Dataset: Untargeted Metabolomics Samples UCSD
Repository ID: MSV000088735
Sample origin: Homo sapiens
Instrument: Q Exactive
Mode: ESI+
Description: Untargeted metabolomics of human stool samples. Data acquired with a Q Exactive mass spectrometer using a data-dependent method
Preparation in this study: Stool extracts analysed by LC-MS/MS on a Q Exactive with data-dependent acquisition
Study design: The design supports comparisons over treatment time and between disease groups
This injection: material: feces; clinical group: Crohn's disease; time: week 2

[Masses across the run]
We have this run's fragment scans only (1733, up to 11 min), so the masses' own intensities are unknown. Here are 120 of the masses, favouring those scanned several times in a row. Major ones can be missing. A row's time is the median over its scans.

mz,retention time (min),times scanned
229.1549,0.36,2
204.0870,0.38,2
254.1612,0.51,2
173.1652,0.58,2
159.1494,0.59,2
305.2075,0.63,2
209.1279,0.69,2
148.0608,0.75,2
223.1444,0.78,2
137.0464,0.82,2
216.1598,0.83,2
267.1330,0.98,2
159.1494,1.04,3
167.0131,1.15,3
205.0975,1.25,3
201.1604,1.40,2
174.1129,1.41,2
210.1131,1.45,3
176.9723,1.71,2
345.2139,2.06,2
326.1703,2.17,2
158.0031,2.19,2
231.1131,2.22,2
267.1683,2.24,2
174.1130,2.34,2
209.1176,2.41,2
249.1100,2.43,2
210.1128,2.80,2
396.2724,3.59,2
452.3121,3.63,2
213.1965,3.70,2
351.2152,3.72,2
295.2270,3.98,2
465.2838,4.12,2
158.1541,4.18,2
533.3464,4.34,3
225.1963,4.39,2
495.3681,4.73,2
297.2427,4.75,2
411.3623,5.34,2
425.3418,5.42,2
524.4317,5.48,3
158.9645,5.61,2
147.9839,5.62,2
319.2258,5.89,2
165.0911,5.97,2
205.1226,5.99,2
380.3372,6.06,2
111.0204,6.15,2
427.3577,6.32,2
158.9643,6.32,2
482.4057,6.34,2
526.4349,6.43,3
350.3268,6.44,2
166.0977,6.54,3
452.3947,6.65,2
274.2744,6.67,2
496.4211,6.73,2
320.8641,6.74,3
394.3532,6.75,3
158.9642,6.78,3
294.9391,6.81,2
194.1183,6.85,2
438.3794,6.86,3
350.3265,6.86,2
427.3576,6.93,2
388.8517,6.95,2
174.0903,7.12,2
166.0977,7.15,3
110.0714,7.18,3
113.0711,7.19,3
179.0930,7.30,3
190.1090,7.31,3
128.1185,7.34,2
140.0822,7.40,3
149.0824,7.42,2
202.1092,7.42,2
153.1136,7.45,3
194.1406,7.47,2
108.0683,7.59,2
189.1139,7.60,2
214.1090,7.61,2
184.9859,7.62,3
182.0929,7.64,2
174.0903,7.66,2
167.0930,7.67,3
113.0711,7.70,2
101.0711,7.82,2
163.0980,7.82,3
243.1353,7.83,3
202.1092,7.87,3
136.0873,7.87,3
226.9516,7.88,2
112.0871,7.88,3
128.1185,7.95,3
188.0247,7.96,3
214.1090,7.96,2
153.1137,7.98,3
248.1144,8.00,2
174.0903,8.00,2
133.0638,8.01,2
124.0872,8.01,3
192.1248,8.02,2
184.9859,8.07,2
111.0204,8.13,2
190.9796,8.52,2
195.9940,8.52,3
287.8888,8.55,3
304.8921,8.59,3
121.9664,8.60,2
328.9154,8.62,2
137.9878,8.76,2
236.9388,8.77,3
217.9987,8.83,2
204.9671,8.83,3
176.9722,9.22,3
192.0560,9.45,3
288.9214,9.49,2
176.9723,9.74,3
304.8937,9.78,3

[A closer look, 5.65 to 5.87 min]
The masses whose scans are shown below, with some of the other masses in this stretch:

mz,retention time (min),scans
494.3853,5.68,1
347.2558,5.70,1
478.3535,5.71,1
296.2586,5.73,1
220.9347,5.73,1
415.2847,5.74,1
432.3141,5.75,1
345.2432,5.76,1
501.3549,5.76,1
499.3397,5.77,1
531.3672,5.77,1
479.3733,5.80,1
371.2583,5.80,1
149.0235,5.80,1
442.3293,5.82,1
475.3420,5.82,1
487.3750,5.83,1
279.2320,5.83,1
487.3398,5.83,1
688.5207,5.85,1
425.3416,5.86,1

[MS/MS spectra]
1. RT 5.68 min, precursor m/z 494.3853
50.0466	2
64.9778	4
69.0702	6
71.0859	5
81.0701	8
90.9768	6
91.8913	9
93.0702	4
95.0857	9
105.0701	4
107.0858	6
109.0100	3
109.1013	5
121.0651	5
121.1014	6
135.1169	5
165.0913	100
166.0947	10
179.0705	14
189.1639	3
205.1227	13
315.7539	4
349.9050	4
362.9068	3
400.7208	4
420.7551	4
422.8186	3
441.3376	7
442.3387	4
C29H52NO5+; most likely C29H48O5 as [M+NH4]+. No structure assigned. Estimated probability 0.94. Likely class: Prenol lipids.
Assigned peaks: 69.0702 C5H9+; 71.0859 C5H11+; 81.0701 C6H9+; 95.0857 C7H11+; 107.0858 C8H11+; 109.1013 C8H13+; 121.0651 C8H9O+; 121.1014 C9H13+; 135.1169 C10H15+; 165.0913 C10H13O2+; 179.0705 C10H11O3+; 205.1227 C13H17O2+; 441.3376 C29H45O3+ (loss of 2 H2O + NH3)
Structure candidates for C29H48O5 [M+NH4]+, most likely first: Cc1c(C)c2c(c(C)c1O)CCC(C)(CCCC(C)CCCC(C)(O)CCCC(C)C(=O)O)O2 (in silico): 16%; not listed: 84%

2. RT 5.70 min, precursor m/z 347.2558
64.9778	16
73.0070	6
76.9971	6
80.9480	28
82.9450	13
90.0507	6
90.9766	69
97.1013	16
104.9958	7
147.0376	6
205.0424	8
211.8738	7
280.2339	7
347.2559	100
Tentative composition C20H36NaO3+. Another ion of the same compound would help confirm this. Much of the strong signal is not assigned to this ion.

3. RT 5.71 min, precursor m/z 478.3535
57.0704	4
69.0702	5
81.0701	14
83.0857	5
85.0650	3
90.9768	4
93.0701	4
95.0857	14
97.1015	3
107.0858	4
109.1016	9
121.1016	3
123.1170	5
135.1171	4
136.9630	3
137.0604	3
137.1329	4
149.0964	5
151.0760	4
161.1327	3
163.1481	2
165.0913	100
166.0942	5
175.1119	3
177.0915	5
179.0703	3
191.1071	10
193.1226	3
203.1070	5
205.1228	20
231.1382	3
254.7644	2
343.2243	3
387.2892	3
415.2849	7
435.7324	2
C28H48NO5+; most likely C28H44O5 as [M+NH4]+. No structure assigned. Estimated probability 0.79.
Assigned peaks: 69.0702 C5H9+; 81.0701 C6H9+; 83.0857 C6H11+; 95.0857 C7H11+; 107.0858 C8H11+; 109.1016 C8H13+; 123.1170 C9H15+; 135.1171 C10H15+; 137.1329 C10H17+; 149.0964 C10H13O+; 151.0760 C9H11O2+; 165.0913 C10H13O2+; 177.0915 C11H13O2+; 191.1071 C12H15O2+; 203.1070 C13H15O2+; 205.1228 C13H17O2+; 415.2849 C26H39O4+

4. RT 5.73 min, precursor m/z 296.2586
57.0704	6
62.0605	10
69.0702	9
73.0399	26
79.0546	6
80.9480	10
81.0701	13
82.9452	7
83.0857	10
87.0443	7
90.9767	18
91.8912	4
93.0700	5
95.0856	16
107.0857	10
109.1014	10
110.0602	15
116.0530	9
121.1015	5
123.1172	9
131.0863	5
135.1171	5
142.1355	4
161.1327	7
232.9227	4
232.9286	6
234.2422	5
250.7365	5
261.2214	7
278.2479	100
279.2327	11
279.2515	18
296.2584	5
Composition C18H34NO2+; not identified further. Estimated probability 0.99.
Assigned peaks: 57.0704 C4H9+; 62.0605 C2H8NO+; 69.0702 C5H9+; 79.0546 C6H7+; 81.0701 C6H9+; 83.0857 C6H11+; 87.0443 C4H7O2+; 93.0700 C7H9+; 95.0856 C7H11+; 107.0857 C8H11+; 109.1014 C8H13+; 110.0602 C6H8NO+; 121.1015 C9H13+; 123.1172 C9H15+; 131.0863 C10H11+; 135.1171 C10H15+; 161.1327 C12H17+; 261.2214 C18H29O+ (loss of H2O + NH3); 278.2479 C18H32NO+ (loss of H2O); 279.2327 C18H31O2+ (loss of NH3); 296.2584 C18H34NO2+ precursor

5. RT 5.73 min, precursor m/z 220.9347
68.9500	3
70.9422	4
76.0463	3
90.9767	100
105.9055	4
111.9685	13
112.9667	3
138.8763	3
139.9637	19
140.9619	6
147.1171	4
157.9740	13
Likely inorganic or metal-containing ion. Estimated probability 0.80.

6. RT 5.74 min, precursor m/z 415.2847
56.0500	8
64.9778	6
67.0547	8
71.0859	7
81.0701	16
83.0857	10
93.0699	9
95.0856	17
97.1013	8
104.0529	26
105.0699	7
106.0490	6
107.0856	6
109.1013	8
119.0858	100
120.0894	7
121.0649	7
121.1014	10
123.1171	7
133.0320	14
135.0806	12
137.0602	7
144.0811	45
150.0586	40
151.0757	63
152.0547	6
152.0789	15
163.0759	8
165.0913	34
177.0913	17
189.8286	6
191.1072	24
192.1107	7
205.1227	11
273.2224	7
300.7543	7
Tentative composition C26H39O4+. Estimated probability 0.87.
Assigned peaks: 67.0547 C5H7+; 71.0859 C5H11+; 81.0701 C6H9+; 83.0857 C6H11+; 93.0699 C7H9+; 95.0856 C7H11+; 97.1013 C7H13+; 105.0699 C8H9+; 107.0856 C8H11+; 109.1013 C8H13+; 119.0858 C9H11+; 121.0649 C8H9O+; 121.1014 C9H13+; 123.1171 C9H15+; 135.0806 C9H11O+; 137.0602 C8H9O2+; 151.0757 C9H11O2+; 163.0759 C10H11O2+; 165.0913 C10H13O2+; 177.0913 C11H13O2+; 191.1072 C12H15O2+; 205.1227 C13H17O2+; 273.2224 C19H29O+

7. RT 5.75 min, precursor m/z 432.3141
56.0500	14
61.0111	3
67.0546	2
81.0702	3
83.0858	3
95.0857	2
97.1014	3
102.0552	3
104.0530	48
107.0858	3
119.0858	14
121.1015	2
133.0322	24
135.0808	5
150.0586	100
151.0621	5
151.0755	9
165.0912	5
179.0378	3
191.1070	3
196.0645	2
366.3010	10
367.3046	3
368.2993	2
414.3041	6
C23H46NO4S+; most likely C23H45NO4S as [M+H]+. No structure assigned. Estimated probability 0.98. Likely class: Carboxylic acids and derivatives.
Assigned peaks: 56.0500 C3H6N+; 104.0530 C4H10NS+; 119.0858 C9H11+; 133.0322 C5H9O2S+; 135.0808 C9H11O+; 150.0586 C5H12NO2S+; 151.0755 C9H11O2+; 165.0912 C10H13O2+; 366.3010 C22H40NO3+; 414.3041 C23H44NO3S+ (loss of H2O)

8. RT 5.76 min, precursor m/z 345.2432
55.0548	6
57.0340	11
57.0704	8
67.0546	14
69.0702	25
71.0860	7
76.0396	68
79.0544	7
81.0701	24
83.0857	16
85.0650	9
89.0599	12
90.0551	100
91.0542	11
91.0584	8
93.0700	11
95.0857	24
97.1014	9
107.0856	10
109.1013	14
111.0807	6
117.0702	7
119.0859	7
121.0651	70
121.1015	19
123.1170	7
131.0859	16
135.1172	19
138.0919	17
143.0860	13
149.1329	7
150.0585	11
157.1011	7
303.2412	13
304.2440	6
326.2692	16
Tentative composition C22H33O3+. Estimated probability 0.66.
Assigned peaks: 55.0548 C4H7+; 57.0340 C3H5O+; 57.0704 C4H9+; 67.0546 C5H7+; 69.0702 C5H9+; 71.0860 C5H11+; 79.0544 C6H7+; 81.0701 C6H9+; 83.0857 C6H11+; 85.0650 C5H9O+; 91.0542 C7H7+; 93.0700 C7H9+; 95.0857 C7H11+; 97.1014 C7H13+; 107.0856 C8H11+; 109.1013 C8H13+; 111.0807 C7H11O+; 117.0702 C9H9+; 119.0859 C9H11+; 121.0651 C8H9O+; 121.1015 C9H13+; 123.1170 C9H15+; 131.0859 C10H11+; 135.1172 C10H15+; 143.0860 C11H11+; 149.1329 C11H17+; 157.1011 C12H13+

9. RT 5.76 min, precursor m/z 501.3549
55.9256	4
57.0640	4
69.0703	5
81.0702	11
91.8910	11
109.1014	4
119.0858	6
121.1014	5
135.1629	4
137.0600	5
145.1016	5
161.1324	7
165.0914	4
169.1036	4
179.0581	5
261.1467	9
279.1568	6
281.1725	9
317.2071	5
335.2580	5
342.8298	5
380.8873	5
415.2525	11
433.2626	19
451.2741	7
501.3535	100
Composition C29H50NaO5+; not identified further. Another ion of the same compound would help confirm this.

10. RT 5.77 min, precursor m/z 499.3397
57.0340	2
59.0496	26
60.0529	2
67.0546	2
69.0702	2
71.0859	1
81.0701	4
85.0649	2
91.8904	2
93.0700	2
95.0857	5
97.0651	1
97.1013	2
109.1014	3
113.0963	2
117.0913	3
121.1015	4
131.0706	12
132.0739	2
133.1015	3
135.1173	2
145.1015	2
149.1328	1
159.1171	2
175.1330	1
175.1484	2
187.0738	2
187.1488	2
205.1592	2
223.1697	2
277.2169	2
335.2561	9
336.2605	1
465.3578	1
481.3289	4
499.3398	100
Comes out with scan 1, and the two masses fit one molecule, C29H48O5, as [M+NH4]+ there and [M+Na]+ here. The ion is then C29H48NaO5+.
Assigned peaks: 57.0340 C3H5O+; 59.0496 C3H7O+; 67.0546 C5H7+; 69.0702 C5H9+; 71.0859 C5H11+; 81.0701 C6H9+; 85.0649 C5H9O+; 93.0700 C7H9+; 95.0857 C7H11+; 97.0651 C6H9O+; 97.1013 C7H13+; 109.1014 C8H13+; 113.0963 C7H13O+; 117.0913 C6H13O2+; 121.1015 C9H13+; 131.0706 C6H11O3+; 133.1015 C10H13+; 135.1173 C10H15+; 145.1015 C11H13+; 149.1328 C11H17+; 159.1171 C12H15+; 175.1330 C9H19O3+; 175.1484 C13H19+; 187.0738 C10H12NaO2+; 187.1488 C14H19+; 205.1592 C14H21O+; 223.1697 C14H23O2+; 277.2169 C18H29O2+; 335.2561 C19H36NaO3+; 481.3289 C29H46NaO4+ (loss of H2O); 499.3398 C29H48NaO5+ precursor

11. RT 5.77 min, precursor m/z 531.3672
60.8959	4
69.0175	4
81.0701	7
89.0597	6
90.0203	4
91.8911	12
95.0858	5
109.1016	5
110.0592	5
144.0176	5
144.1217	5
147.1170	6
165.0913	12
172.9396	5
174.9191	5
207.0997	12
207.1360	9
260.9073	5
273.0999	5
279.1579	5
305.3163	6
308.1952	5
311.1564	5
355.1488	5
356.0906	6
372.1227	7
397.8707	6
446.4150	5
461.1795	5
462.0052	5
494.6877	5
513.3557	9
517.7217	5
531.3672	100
Tentative composition C30H52NaO6+. A better scan would help confirm this.

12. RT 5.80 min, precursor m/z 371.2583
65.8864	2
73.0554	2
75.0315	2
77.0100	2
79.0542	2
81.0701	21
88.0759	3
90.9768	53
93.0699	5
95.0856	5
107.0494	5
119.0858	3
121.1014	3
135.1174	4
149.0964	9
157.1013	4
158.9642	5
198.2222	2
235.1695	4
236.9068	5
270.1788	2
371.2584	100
Tentative composition C24H35O3+.

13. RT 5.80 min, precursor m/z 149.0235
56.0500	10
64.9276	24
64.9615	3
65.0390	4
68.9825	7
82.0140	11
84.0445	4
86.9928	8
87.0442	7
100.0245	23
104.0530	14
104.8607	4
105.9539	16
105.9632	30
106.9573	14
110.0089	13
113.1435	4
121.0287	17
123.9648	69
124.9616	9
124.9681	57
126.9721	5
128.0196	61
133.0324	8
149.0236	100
Composition C8H5O3+; not identified further. Possibly formed in the source. Much of the strong signal is not assigned to this ion.

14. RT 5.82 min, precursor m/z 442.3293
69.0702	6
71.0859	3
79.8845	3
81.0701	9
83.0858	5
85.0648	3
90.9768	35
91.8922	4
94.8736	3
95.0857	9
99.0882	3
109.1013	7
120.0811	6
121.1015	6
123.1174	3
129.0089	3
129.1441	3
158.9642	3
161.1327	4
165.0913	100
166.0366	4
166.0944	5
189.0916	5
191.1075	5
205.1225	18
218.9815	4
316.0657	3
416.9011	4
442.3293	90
C26H45NNaO3+; most likely C26H45NO3 as [M+Na]+. No structure assigned. Estimated probability 0.90. Likely class: Phenols. Another ion of the same compound would help confirm this.
Assigned peaks: 69.0702 C5H9+; 81.0701 C6H9+; 83.0858 C6H11+; 95.0857 C7H11+; 109.1013 C8H13+; 120.0811 C8H10N+; 121.1015 C9H13+; 165.0913 C10H13O2+; 189.0916 C12H13O2+; 191.1075 C12H15O2+; 205.1225 C13H17O2+; 442.3293 C26H45NNaO3+ precursor

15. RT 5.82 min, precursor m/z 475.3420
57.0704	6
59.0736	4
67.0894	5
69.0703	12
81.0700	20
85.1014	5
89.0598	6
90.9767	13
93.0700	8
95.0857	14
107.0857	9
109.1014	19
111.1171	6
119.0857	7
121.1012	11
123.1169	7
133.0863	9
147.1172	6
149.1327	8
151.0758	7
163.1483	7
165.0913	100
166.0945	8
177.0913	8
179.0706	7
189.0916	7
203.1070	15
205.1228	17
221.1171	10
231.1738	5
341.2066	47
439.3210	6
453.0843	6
C29H47O5+; most likely C29H46O5 as [M+H]+. No structure assigned. Estimated probability 0.72. Likely class: Prenol lipids.
Assigned peaks: 57.0704 C4H9+; 69.0703 C5H9+; 81.0700 C6H9+; 85.1014 C6H13+; 93.0700 C7H9+; 95.0857 C7H11+; 107.0857 C8H11+; 109.1014 C8H13+; 111.1171 C8H15+; 119.0857 C9H11+; 121.1012 C9H13+; 123.1169 C9H15+; 147.1172 C11H15+; 149.1327 C11H17+; 151.0758 C9H11O2+; 163.1483 C12H19+; 165.0913 C10H13O2+; 177.0913 C11H13O2+; 179.0706 C10H11O3+; 189.0916 C12H13O2+; 203.1070 C13H15O2+; 205.1228 C13H17O2+; 221.1171 C13H17O3+; 231.1738 C16H23O+; 439.3210 C29H43O3+ (loss of 2 H2O)

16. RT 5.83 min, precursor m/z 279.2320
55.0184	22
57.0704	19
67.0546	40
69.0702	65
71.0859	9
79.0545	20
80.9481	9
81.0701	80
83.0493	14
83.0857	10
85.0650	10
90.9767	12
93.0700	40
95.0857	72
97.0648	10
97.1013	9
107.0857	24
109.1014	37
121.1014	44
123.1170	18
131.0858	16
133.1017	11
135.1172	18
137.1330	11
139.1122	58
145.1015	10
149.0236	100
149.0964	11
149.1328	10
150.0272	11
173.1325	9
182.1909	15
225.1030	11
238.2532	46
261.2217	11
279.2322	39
Composition C18H31O2+; not identified further. Estimated probability 1.00. Likely class: Fatty Acyls.
Assigned peaks: 55.0184 C3H3O+; 57.0704 C4H9+; 67.0546 C5H7+; 69.0702 C5H9+; 71.0859 C5H11+; 79.0545 C6H7+; 81.0701 C6H9+; 83.0493 C5H7O+; 83.0857 C6H11+; 85.0650 C5H9O+; 93.0700 C7H9+; 95.0857 C7H11+; 97.0648 C6H9O+; 97.1013 C7H13+; 107.0857 C8H11+; 109.1014 C8H13+; 121.1014 C9H13+; 123.1170 C9H15+; 131.0858 C10H11+; 133.1017 C10H13+; 135.1172 C10H15+; 137.1330 C10H17+; 139.1122 C9H15O+; 145.1015 C11H13+; 149.0964 C10H13O+; 149.1328 C11H17+; 261.2217 C18H29O+ (loss of H2O); 279.2322 C18H31O2+ precursor

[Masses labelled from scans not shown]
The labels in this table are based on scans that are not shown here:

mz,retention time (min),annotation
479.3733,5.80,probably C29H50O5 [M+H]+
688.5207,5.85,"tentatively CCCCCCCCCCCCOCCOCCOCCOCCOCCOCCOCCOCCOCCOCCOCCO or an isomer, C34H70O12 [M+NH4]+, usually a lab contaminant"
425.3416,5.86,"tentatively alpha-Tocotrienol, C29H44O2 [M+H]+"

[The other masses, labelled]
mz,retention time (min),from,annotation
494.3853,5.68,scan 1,probably C29H48O5 [M+NH4]+
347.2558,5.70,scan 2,tentatively C20H36NaO3+ (the spectrum may be mixed)
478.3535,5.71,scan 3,probably C28H44O5 [M+NH4]+
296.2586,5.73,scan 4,C18H34NO2+
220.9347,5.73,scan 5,probably an inorganic or metal-containing ion
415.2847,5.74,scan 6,tentatively C26H39O4+
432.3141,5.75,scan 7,probably C23H45NO4S [M+H]+
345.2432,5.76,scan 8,tentatively C22H33O3+
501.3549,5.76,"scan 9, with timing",probably [M+Na]+ of the molecule that gives 479.3733 (C29H50O5)
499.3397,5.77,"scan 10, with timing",probably [M+Na]+ of the molecule that gives 494.3853 (C29H48O5)
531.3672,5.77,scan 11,tentatively C30H52NaO6+
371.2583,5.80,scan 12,tentatively C24H35O3+
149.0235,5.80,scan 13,probably C8H5O3+ (the spectrum may be mixed)
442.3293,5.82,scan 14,probably C26H45NO3 [M+Na]+
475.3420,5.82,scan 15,probably C29H46O5 [M+H]+
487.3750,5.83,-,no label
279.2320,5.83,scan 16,C18H31O2+
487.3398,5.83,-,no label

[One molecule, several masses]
- At 5.68 min, 2 masses probably come from one molecule, C29H48O5: 494.3853 [M+NH4]+ and 499.3397 [M+Na]+.
- At 5.80 min, 2 masses probably come from one molecule, C29H50O5: 479.3733 [M+H]+ and 501.3549 [M+Na]+.